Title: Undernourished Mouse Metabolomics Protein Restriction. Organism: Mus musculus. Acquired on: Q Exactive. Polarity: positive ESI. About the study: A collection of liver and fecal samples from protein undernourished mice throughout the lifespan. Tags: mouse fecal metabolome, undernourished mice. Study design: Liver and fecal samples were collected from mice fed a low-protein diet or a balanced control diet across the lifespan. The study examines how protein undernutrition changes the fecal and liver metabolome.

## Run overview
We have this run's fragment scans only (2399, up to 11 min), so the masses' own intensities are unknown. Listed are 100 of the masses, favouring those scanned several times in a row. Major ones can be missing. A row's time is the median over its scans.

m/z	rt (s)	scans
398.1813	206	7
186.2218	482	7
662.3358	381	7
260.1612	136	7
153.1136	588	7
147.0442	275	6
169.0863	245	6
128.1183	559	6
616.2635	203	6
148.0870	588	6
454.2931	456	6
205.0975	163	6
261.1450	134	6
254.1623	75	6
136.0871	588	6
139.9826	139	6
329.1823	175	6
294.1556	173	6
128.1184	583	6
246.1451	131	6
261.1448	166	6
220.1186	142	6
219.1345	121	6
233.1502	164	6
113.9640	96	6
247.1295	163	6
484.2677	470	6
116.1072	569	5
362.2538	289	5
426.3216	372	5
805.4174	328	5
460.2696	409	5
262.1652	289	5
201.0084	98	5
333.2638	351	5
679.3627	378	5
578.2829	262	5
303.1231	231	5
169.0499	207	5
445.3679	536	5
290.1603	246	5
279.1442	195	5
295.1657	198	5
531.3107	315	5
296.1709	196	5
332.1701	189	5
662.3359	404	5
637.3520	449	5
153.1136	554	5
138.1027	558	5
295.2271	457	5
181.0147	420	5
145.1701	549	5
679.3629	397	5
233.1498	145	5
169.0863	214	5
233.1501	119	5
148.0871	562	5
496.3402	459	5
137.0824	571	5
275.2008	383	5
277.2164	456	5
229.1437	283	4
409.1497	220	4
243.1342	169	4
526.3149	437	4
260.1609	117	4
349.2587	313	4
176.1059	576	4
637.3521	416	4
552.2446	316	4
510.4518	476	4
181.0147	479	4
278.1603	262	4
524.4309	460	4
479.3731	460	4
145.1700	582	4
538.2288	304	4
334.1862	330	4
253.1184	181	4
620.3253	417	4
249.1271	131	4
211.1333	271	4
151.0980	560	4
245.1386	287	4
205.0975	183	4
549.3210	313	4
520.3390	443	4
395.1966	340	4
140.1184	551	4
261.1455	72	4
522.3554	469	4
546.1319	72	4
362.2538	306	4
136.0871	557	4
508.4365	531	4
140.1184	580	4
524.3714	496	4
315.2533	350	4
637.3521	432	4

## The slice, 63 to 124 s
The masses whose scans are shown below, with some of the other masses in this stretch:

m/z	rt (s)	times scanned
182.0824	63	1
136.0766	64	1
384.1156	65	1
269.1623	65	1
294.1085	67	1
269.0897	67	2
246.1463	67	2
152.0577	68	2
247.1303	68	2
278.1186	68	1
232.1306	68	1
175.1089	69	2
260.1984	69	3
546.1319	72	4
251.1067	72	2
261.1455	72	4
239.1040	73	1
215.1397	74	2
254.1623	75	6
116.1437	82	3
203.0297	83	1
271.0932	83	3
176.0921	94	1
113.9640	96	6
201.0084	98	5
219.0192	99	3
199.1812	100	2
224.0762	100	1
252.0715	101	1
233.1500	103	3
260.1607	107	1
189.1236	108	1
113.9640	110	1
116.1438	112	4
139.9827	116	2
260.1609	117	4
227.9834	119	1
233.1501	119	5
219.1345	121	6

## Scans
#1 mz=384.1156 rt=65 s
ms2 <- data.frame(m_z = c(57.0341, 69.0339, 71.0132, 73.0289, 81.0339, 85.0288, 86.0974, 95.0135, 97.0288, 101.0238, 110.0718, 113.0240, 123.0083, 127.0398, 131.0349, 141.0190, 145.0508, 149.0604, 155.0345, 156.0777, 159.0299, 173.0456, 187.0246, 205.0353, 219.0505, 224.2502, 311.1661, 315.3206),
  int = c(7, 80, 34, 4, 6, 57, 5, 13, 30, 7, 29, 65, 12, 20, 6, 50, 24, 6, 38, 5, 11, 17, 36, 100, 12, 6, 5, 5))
C13H22NO12+; most likely C13H18O12 as [M+NH4]+. No structure assigned.
Annotated peaks:
- m/z 219.0505 C8H11O7+
- m/z 205.0353 C7H9O7+
- m/z 187.0246 C7H7O6+
- m/z 155.0345 C7H7O4+
- m/z 149.0604 C9H9O2+
- m/z 141.0190 C6H5O4+
- m/z 131.0349 C5H7O4+
- m/z 127.0398 C6H7O3+
- m/z 113.0240 C5H5O3+
- m/z 101.0238 C4H5O3+
- m/z 97.0288 C5H5O2+
- m/z 95.0135 C5H3O2+
- m/z 85.0288 C4H5O2+
- m/z 81.0339 C5H5O+
- m/z 73.0289 C3H5O2+
- m/z 71.0132 C3H3O2+
- m/z 69.0339 C4H5O+
- m/z 57.0341 C3H5O+

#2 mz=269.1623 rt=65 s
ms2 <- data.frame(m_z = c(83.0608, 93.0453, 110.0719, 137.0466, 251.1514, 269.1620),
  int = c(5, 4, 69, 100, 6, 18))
C12H21N4O3+; most likely C12H20N4O3 as [M+H]+. No structure assigned.
Annotated peaks:
- m/z 269.1620 precursor
- m/z 137.0466 C5H5N4O+
- m/z 110.0719 C5H8N3+
- m/z 93.0453 C5H5N2+
- m/z 83.0608 C4H7N2+
Ranked candidates for C12H20N4O3 [M+H]+:
- Histidinyl-Isoleucine, CCC(C)C(NC(=O)C(N)Cc1c[nH]cn1)C(=O)O, p=0.12
- Histidinyl-Leucine, CC(C)CC(NC(=O)C(N)Cc1c[nH]cn1)C(=O)O, p=0.10
- none of these, p=0.78

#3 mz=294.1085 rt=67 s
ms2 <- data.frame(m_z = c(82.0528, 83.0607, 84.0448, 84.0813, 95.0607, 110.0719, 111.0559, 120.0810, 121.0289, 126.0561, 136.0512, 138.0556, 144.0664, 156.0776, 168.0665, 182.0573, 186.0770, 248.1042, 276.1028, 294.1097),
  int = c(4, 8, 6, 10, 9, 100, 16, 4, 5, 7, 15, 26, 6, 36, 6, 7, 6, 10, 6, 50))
Composition C13H16N3O5+; not identified further.
Annotated peaks:
- m/z 294.1097 precursor
- m/z 186.0770 C8H12NO4+
- m/z 168.0665 C8H10NO3+
- m/z 156.0776 C6H10N3O2+
- m/z 144.0664 C6H10NO3+
- m/z 138.0556 C7H8NO2+
- m/z 136.0512 C6H6N3O+
- m/z 121.0289 C7H5O2+
- m/z 120.0810 C8H10N+
- m/z 111.0559 C5H7N2O+
- m/z 110.0719 C5H8N3+
- m/z 95.0607 C5H7N2+
- m/z 84.0813 C5H10N+
- m/z 84.0448 C4H6NO+
- m/z 83.0607 C4H7N2+

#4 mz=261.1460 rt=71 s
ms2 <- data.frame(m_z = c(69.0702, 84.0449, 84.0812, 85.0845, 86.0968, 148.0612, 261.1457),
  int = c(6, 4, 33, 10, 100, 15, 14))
Formula C11H20N2O5, ion [M+H]+. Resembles Leu-Glu (CC(C)CC(N)C(=O)NC(CCC(=O)O)C(=O)O) but not peak for peak; possibly an isomer.
Annotated peaks:
- m/z 261.1457 precursor
- m/z 148.0612 C5H10NO4+
- m/z 86.0968 C5H12N+
- m/z 84.0812 C5H10N+
- m/z 84.0449 C4H6NO+
- m/z 69.0702 C5H9+

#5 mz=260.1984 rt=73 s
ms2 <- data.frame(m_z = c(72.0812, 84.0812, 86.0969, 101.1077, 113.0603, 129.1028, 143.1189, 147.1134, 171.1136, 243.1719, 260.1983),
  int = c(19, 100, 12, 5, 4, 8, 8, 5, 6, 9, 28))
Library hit: H-Lys-Leu-OH; C12H25N3O3; [M+H]+; CC(C)CC(NC(=O)C(N)CCCCN)C(=O)O. Ambiguous: Lysyl-Isoleucine (CCC(C)C(NC(=O)C(N)CCCCN)C(=O)O) fits too.
Annotated peaks:
- m/z 260.1983 precursor
- m/z 147.1134 C6H15N2O2+
- m/z 129.1028 C6H13N2O+
- m/z 101.1077 C5H13N2+
- m/z 86.0969 C5H12N+
- m/z 84.0812 C5H10N+

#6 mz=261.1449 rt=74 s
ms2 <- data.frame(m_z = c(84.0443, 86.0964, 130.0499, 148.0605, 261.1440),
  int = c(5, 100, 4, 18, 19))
[M+H]+, C11H20N2O5, CC(C)CC(N)C(=O)NC(CCC(=O)O)C(=O)O, Leu-Glu [level 2] Could also be Isoleucylglutamate (CCC(C)C(N)C(=O)NC(CCC(=O)O)C(=O)O).
Annotated peaks:
- m/z 261.1440 precursor
- m/z 148.0605 C5H10NO4+
- m/z 130.0499 C5H8NO3+
- m/z 86.0964 C5H12N+
- m/z 84.0443 C4H6NO+

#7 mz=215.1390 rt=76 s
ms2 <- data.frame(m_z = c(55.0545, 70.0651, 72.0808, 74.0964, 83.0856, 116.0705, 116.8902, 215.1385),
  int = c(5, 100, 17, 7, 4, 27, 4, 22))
C10H19N2O3+; most likely C10H18N2O3 as [M+H]+. No structure assigned.
Annotated peaks:
- m/z 215.1385 precursor
- m/z 116.0705 C5H10NO2+ (C5H9NO lost)
- m/z 83.0856 C6H11+
- m/z 74.0964 C4H12N+
- m/z 72.0808 C4H10N+
- m/z 70.0651 C4H8N+
- m/z 55.0545 C4H7+

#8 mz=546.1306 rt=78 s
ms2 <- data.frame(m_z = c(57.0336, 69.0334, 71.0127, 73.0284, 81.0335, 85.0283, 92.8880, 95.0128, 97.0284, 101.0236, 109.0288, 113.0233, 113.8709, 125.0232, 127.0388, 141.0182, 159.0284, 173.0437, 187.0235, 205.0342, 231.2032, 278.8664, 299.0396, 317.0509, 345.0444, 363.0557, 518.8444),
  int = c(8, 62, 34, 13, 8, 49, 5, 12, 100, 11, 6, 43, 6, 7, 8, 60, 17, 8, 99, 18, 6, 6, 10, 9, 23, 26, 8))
Tentative composition C18H28NO18+.
Annotated peaks:
- m/z 363.0557 C13H15O12+
- m/z 317.0509 C12H13O10+
- m/z 299.0396 C12H11O9+
- m/z 205.0342 C7H9O7+
- m/z 187.0235 C7H7O6+
- m/z 173.0437 C7H9O5+
- m/z 159.0284 C6H7O5+
- m/z 141.0182 C6H5O4+
- m/z 127.0388 C6H7O3+
- m/z 125.0232 C6H5O3+
- m/z 113.0233 C5H5O3+
- m/z 109.0288 C6H5O2+
- m/z 101.0236 C4H5O3+
- m/z 97.0284 C5H5O2+
- m/z 95.0128 C5H3O2+
- m/z 85.0283 C4H5O2+
- m/z 81.0335 C5H5O+
- m/z 73.0284 C3H5O2+
- m/z 71.0127 C3H3O2+
- m/z 69.0334 C4H5O+
- m/z 57.0336 C3H5O+

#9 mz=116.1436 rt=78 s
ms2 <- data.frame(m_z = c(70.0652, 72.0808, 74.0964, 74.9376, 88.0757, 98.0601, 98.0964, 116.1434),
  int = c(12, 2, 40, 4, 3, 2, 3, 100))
C7H18N+; most likely C7H17N as [M+H]+. No structure assigned.
Annotated peaks:
- m/z 116.1434 precursor
- m/z 74.0964 C4H12N+ (C3H6 lost)
- m/z 72.0808 C4H10N+ (C3H8 lost)
Ranked candidates for C7H17N [M+H]+:
- N,N-diethylpropan-2-amine, CCN(CC)C(C)C, p=0.09
- N-methyl-N-propan-2-ylpropan-2-amine, CC(C)N(C)C(C)C, p=0.08
- CCCN(CC)CC, p=0.06
- methanidyl(dipropyl)azanium, [CH2-][NH+](CCC)CCC, p=0.04
- none of these, p=0.73

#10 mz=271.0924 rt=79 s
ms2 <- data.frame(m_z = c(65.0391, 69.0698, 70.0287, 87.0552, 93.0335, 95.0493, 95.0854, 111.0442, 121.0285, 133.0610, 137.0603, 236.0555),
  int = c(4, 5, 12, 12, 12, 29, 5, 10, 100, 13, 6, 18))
C11H15N2O6+; most likely C11H14N2O6 as [M+H]+. No structure assigned. Likely class: Carboxylic acids and derivatives.
Annotated peaks:
- m/z 236.0555 C11H10NO5+ (H2O + NH3 lost)
- m/z 137.0603 C8H9O2+
- m/z 133.0610 C4H9N2O3+
- m/z 121.0285 C7H5O2+
- m/z 111.0442 C6H7O2+
- m/z 95.0854 C7H11+
- m/z 95.0493 C6H7O+
- m/z 93.0335 C6H5O+
- m/z 87.0552 C3H7N2O+
- m/z 70.0287 C3H4NO+
- m/z 69.0698 C5H9+
- m/z 65.0391 C5H5+

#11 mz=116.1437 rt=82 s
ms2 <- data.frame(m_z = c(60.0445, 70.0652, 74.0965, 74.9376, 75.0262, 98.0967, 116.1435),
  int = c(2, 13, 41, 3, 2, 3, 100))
C7H18N+; most likely C7H17N as [M+H]+. No structure assigned.
Annotated peaks:
- m/z 116.1435 precursor
- m/z 74.0965 C4H12N+ (C3H6 lost)
Ranked candidates for C7H17N [M+H]+:
- N,N-diethylpropan-2-amine, CCN(CC)C(C)C, p=0.09
- N-methyl-N-propan-2-ylpropan-2-amine, CC(C)N(C)C(C)C, p=0.08
- CCCN(CC)CC, p=0.06
- methanidyl(dipropyl)azanium, [CH2-][NH+](CCC)CCC, p=0.04
- none of these, p=0.73

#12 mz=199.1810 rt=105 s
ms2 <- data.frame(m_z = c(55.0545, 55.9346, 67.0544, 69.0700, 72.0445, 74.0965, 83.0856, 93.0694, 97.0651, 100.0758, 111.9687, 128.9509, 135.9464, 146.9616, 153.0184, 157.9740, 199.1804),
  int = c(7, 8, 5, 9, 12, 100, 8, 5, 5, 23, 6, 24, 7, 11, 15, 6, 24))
C11H23N2O+; most likely C11H22N2O as [M+H]+. No structure assigned.
Annotated peaks:
- m/z 199.1804 precursor
- m/z 100.0758 C5H10NO+ (C6H13N lost)
- m/z 97.0651 C6H9O+
- m/z 93.0694 C7H9+
- m/z 83.0856 C6H11+
- m/z 74.0965 C4H12N+
- m/z 72.0445 C3H6NO+
- m/z 69.0700 C5H9+
- m/z 67.0544 C5H7+
- m/z 55.0545 C4H7+
Ranked candidates for C11H22N2O [M+H]+:
- 3-cyclohexyl-1,1-diethylurea, CCN(CC)C(=O)NC1CCCCC1, p=0.31
- none of these, p=0.69

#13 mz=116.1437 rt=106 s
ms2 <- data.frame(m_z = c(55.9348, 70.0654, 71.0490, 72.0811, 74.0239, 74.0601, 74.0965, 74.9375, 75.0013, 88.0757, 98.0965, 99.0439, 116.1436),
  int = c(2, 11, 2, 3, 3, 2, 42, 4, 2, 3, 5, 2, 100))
C7H18N+; most likely C7H17N as [M+H]+. No structure assigned.
Annotated peaks:
- m/z 116.1436 precursor
- m/z 74.0965 C4H12N+ (C3H6 lost)
- m/z 72.0811 C4H10N+ (C3H8 lost)
Ranked candidates for C7H17N [M+H]+:
- N,N-diethylpropan-2-amine, CCN(CC)C(C)C, p=0.09
- N-methyl-N-propan-2-ylpropan-2-amine, CC(C)N(C)C(C)C, p=0.08
- CCCN(CC)CC, p=0.06
- methanidyl(dipropyl)azanium, [CH2-][NH+](CCC)CCC, p=0.04
- none of these, p=0.73

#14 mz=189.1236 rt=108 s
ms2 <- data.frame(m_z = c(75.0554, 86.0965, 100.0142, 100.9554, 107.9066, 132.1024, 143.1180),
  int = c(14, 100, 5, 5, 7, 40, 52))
C8H17N2O3+; most likely C8H16N2O3 as [M+H]+. No structure assigned.
Annotated peaks:
- m/z 143.1180 C7H15N2O+ (CH2O2 lost)
- m/z 132.1024 C6H14NO2+ (C2H3NO lost)
- m/z 86.0965 C5H12N+
- m/z 75.0554 C2H7N2O+
Ranked candidates for C8H16N2O3 [M+H]+:
- Gly-Ile, CCC(C)C(NC(=O)CN)C(=O)O, p=0.15
- Gly-Leu, CC(C)CC(NC(=O)CN)C(=O)O, p=0.12
- none of these, p=0.73

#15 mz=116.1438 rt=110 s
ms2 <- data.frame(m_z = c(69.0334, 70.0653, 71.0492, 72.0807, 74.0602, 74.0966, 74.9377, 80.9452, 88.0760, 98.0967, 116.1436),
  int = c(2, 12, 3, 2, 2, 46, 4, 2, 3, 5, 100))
C7H18N+; most likely C7H17N as [M+H]+. No structure assigned.
Annotated peaks:
- m/z 116.1436 precursor
- m/z 74.0966 C4H12N+ (C3H6 lost)
- m/z 72.0807 C4H10N+ (C3H8 lost)
Ranked candidates for C7H17N [M+H]+:
- N,N-diethylpropan-2-amine, CCN(CC)C(C)C, p=0.09
- N-methyl-N-propan-2-ylpropan-2-amine, CC(C)N(C)C(C)C, p=0.08
- CCCN(CC)CC, p=0.06
- methanidyl(dipropyl)azanium, [CH2-][NH+](CCC)CCC, p=0.04
- none of these, p=0.73

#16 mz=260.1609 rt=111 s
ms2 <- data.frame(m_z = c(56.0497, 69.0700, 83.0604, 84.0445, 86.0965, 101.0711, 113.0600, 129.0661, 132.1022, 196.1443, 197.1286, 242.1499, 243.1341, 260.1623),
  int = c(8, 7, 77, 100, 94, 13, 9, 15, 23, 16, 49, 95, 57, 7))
C11H22N3O4+; most likely C11H21N3O4 as [M+H]+. No structure assigned. Likely class: Carboxylic acids and derivatives.
Annotated peaks:
- m/z 260.1623 precursor
- m/z 243.1341 C11H19N2O4+ (NH3 lost)
- m/z 242.1499 C11H20N3O3+ (H2O lost)
- m/z 197.1286 C10H17N2O2+ (CH5NO2 lost)
- m/z 196.1443 C10H18N3O+ (CH2O2 + H2O lost)
- m/z 132.1022 C6H14NO2+
- m/z 129.0661 C5H9N2O2+
- m/z 113.0600 C6H9O2+
- m/z 101.0711 C4H9N2O+
- m/z 86.0965 C5H12N+
- m/z 84.0445 C4H6NO+
- m/z 83.0604 C4H7N2+
- m/z 69.0700 C5H9+
- m/z 56.0497 C3H6N+
Ranked candidates for C11H21N3O4 [M+H]+:
- Gln-Ile, CCC(C)C(NC(=O)C(N)CCC(N)=O)C(=O)O, p=0.10
- Gln-Leu, CC(C)CC(NC(=O)C(N)CCC(N)=O)C(=O)O, p=0.06
- none of these, p=0.84

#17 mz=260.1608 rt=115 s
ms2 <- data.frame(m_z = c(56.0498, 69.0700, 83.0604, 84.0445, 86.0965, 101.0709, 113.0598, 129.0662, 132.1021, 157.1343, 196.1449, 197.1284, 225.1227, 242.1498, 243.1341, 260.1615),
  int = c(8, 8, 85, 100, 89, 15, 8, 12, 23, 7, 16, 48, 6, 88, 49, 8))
C11H22N3O4+; most likely C11H21N3O4 as [M+H]+. No structure assigned.
Annotated peaks:
- m/z 260.1615 precursor
- m/z 243.1341 C11H19N2O4+ (NH3 lost)
- m/z 242.1498 C11H20N3O3+ (H2O lost)
- m/z 225.1227 C11H17N2O3+ (H2O + NH3 lost)
- m/z 197.1284 C10H17N2O2+ (CH5NO2 lost)
- m/z 196.1449 C10H18N3O+ (CH2O2 + H2O lost)
- m/z 157.1343 C8H17N2O+
- m/z 132.1021 C6H14NO2+
- m/z 129.0662 C5H9N2O2+
- m/z 113.0598 C6H9O2+
- m/z 101.0709 C4H9N2O+
- m/z 86.0965 C5H12N+
- m/z 84.0445 C4H6NO+
- m/z 83.0604 C4H7N2+
- m/z 69.0700 C5H9+
- m/z 56.0498 C3H6N+
Ranked candidates for C11H21N3O4 [M+H]+:
- Gln-Ile, CCC(C)C(NC(=O)C(N)CCC(N)=O)C(=O)O, p=0.10
- Gln-Leu, CC(C)CC(NC(=O)C(N)CCC(N)=O)C(=O)O, p=0.06
- none of these, p=0.84

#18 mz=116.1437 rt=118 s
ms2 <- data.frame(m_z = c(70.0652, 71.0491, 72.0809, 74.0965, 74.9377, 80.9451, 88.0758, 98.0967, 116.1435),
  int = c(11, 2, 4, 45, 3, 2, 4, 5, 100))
C7H18N+; most likely C7H17N as [M+H]+. No structure assigned. Likely class: Organonitrogen compounds.
Annotated peaks:
- m/z 116.1435 precursor
- m/z 74.0965 C4H12N+ (C3H6 lost)
- m/z 72.0809 C4H10N+ (C3H8 lost)
Ranked candidates for C7H17N [M+H]+:
- N,N-diethylpropan-2-amine, CCN(CC)C(C)C, p=0.09
- N-methyl-N-propan-2-ylpropan-2-amine, CC(C)N(C)C(C)C, p=0.08
- CCCN(CC)CC, p=0.06
- methanidyl(dipropyl)azanium, [CH2-][NH+](CCC)CCC, p=0.04
- none of these, p=0.73

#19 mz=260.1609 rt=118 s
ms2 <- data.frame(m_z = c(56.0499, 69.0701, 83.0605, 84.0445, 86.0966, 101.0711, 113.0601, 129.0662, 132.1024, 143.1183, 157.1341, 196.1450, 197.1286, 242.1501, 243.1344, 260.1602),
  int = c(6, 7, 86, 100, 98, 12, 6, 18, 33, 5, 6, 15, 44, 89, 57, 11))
C11H22N3O4+; most likely C11H21N3O4 as [M+H]+. No structure assigned.
Annotated peaks:
- m/z 260.1602 precursor
- m/z 243.1344 C11H19N2O4+ (NH3 lost)
- m/z 242.1501 C11H20N3O3+ (H2O lost)
- m/z 197.1286 C10H17N2O2+ (CH5NO2 lost)
- m/z 196.1450 C10H18N3O+ (CH2O2 + H2O lost)
- m/z 157.1341 C8H17N2O+
- m/z 143.1183 C7H15N2O+
- m/z 132.1024 C6H14NO2+
- m/z 129.0662 C5H9N2O2+
- m/z 113.0601 C6H9O2+
- m/z 101.0711 C4H9N2O+
- m/z 86.0966 C5H12N+
- m/z 84.0445 C4H6NO+
- m/z 83.0605 C4H7N2+
- m/z 69.0701 C5H9+
- m/z 56.0499 C3H6N+
Ranked candidates for C11H21N3O4 [M+H]+:
- Gln-Ile, CCC(C)C(NC(=O)C(N)CCC(N)=O)C(=O)O, p=0.10
- Gln-Leu, CC(C)CC(NC(=O)C(N)CCC(N)=O)C(=O)O, p=0.06
- none of these, p=0.84

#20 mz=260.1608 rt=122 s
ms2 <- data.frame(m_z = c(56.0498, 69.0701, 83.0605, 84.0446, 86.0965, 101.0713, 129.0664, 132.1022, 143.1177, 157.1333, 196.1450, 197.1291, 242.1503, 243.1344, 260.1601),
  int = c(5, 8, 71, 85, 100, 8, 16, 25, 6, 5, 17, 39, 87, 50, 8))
C11H22N3O4+; most likely C11H21N3O4 as [M+H]+. No structure assigned.
Annotated peaks:
- m/z 260.1601 precursor
- m/z 243.1344 C11H19N2O4+ (NH3 lost)
- m/z 242.1503 C11H20N3O3+ (H2O lost)
- m/z 197.1291 C10H17N2O2+ (CH5NO2 lost)
- m/z 196.1450 C10H18N3O+ (CH2O2 + H2O lost)
- m/z 157.1333 C8H17N2O+
- m/z 143.1177 C7H15N2O+
- m/z 132.1022 C6H14NO2+
- m/z 129.0664 C5H9N2O2+
- m/z 101.0713 C4H9N2O+
- m/z 86.0965 C5H12N+
- m/z 84.0446 C4H6NO+
- m/z 83.0605 C4H7N2+
- m/z 69.0701 C5H9+
- m/z 56.0498 C3H6N+
Ranked candidates for C11H21N3O4 [M+H]+:
- Gln-Ile, CCC(C)C(NC(=O)C(N)CCC(N)=O)C(=O)O, p=0.10
- Gln-Leu, CC(C)CC(NC(=O)C(N)CCC(N)=O)C(=O)O, p=0.06
- none of these, p=0.84

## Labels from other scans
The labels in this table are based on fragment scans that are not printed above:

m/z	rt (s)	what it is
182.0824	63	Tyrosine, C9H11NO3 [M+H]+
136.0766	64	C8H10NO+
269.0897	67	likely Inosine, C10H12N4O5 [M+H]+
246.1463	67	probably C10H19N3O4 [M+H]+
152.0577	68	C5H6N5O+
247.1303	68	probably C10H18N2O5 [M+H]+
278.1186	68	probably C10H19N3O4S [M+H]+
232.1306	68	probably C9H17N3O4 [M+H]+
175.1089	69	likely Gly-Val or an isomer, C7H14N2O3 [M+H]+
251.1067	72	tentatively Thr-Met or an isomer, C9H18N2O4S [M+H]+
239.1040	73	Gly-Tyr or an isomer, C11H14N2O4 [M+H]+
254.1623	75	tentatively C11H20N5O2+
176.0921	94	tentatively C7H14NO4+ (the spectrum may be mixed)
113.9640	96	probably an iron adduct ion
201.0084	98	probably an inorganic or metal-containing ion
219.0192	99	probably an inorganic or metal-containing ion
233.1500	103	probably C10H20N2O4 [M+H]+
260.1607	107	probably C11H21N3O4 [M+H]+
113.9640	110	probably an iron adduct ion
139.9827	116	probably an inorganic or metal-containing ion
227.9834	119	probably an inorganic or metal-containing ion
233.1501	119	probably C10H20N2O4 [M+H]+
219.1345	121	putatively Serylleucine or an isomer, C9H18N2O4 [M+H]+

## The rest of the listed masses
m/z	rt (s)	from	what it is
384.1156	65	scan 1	probably C13H18O12 [M+NH4]+
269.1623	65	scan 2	probably C12H20N4O3 [M+H]+
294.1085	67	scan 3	C13H16N3O5+
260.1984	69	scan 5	putatively H-Lys-Leu-OH or an isomer, C12H25N3O3 [M+H]+
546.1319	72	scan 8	tentatively C18H28NO18+
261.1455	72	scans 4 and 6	putatively Leu-Glu or an isomer, C11H20N2O5 [M+H]+
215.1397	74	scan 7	probably C10H18N2O3 [M+H]+
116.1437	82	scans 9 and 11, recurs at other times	probably C7H17N [M+H]+ (perhaps background, or a peak's tail)
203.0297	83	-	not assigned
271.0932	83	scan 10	probably C11H14N2O6 [M+H]+
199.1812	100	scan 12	probably C11H22N2O [M+H]+
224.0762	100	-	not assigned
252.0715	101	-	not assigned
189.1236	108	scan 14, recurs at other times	probably C8H16N2O3 [M+H]+ (perhaps background, or a peak's tail)
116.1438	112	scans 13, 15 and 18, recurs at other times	probably C7H17N [M+H]+ (perhaps background, or a peak's tail)
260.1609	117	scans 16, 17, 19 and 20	probably C11H21N3O4 [M+H]+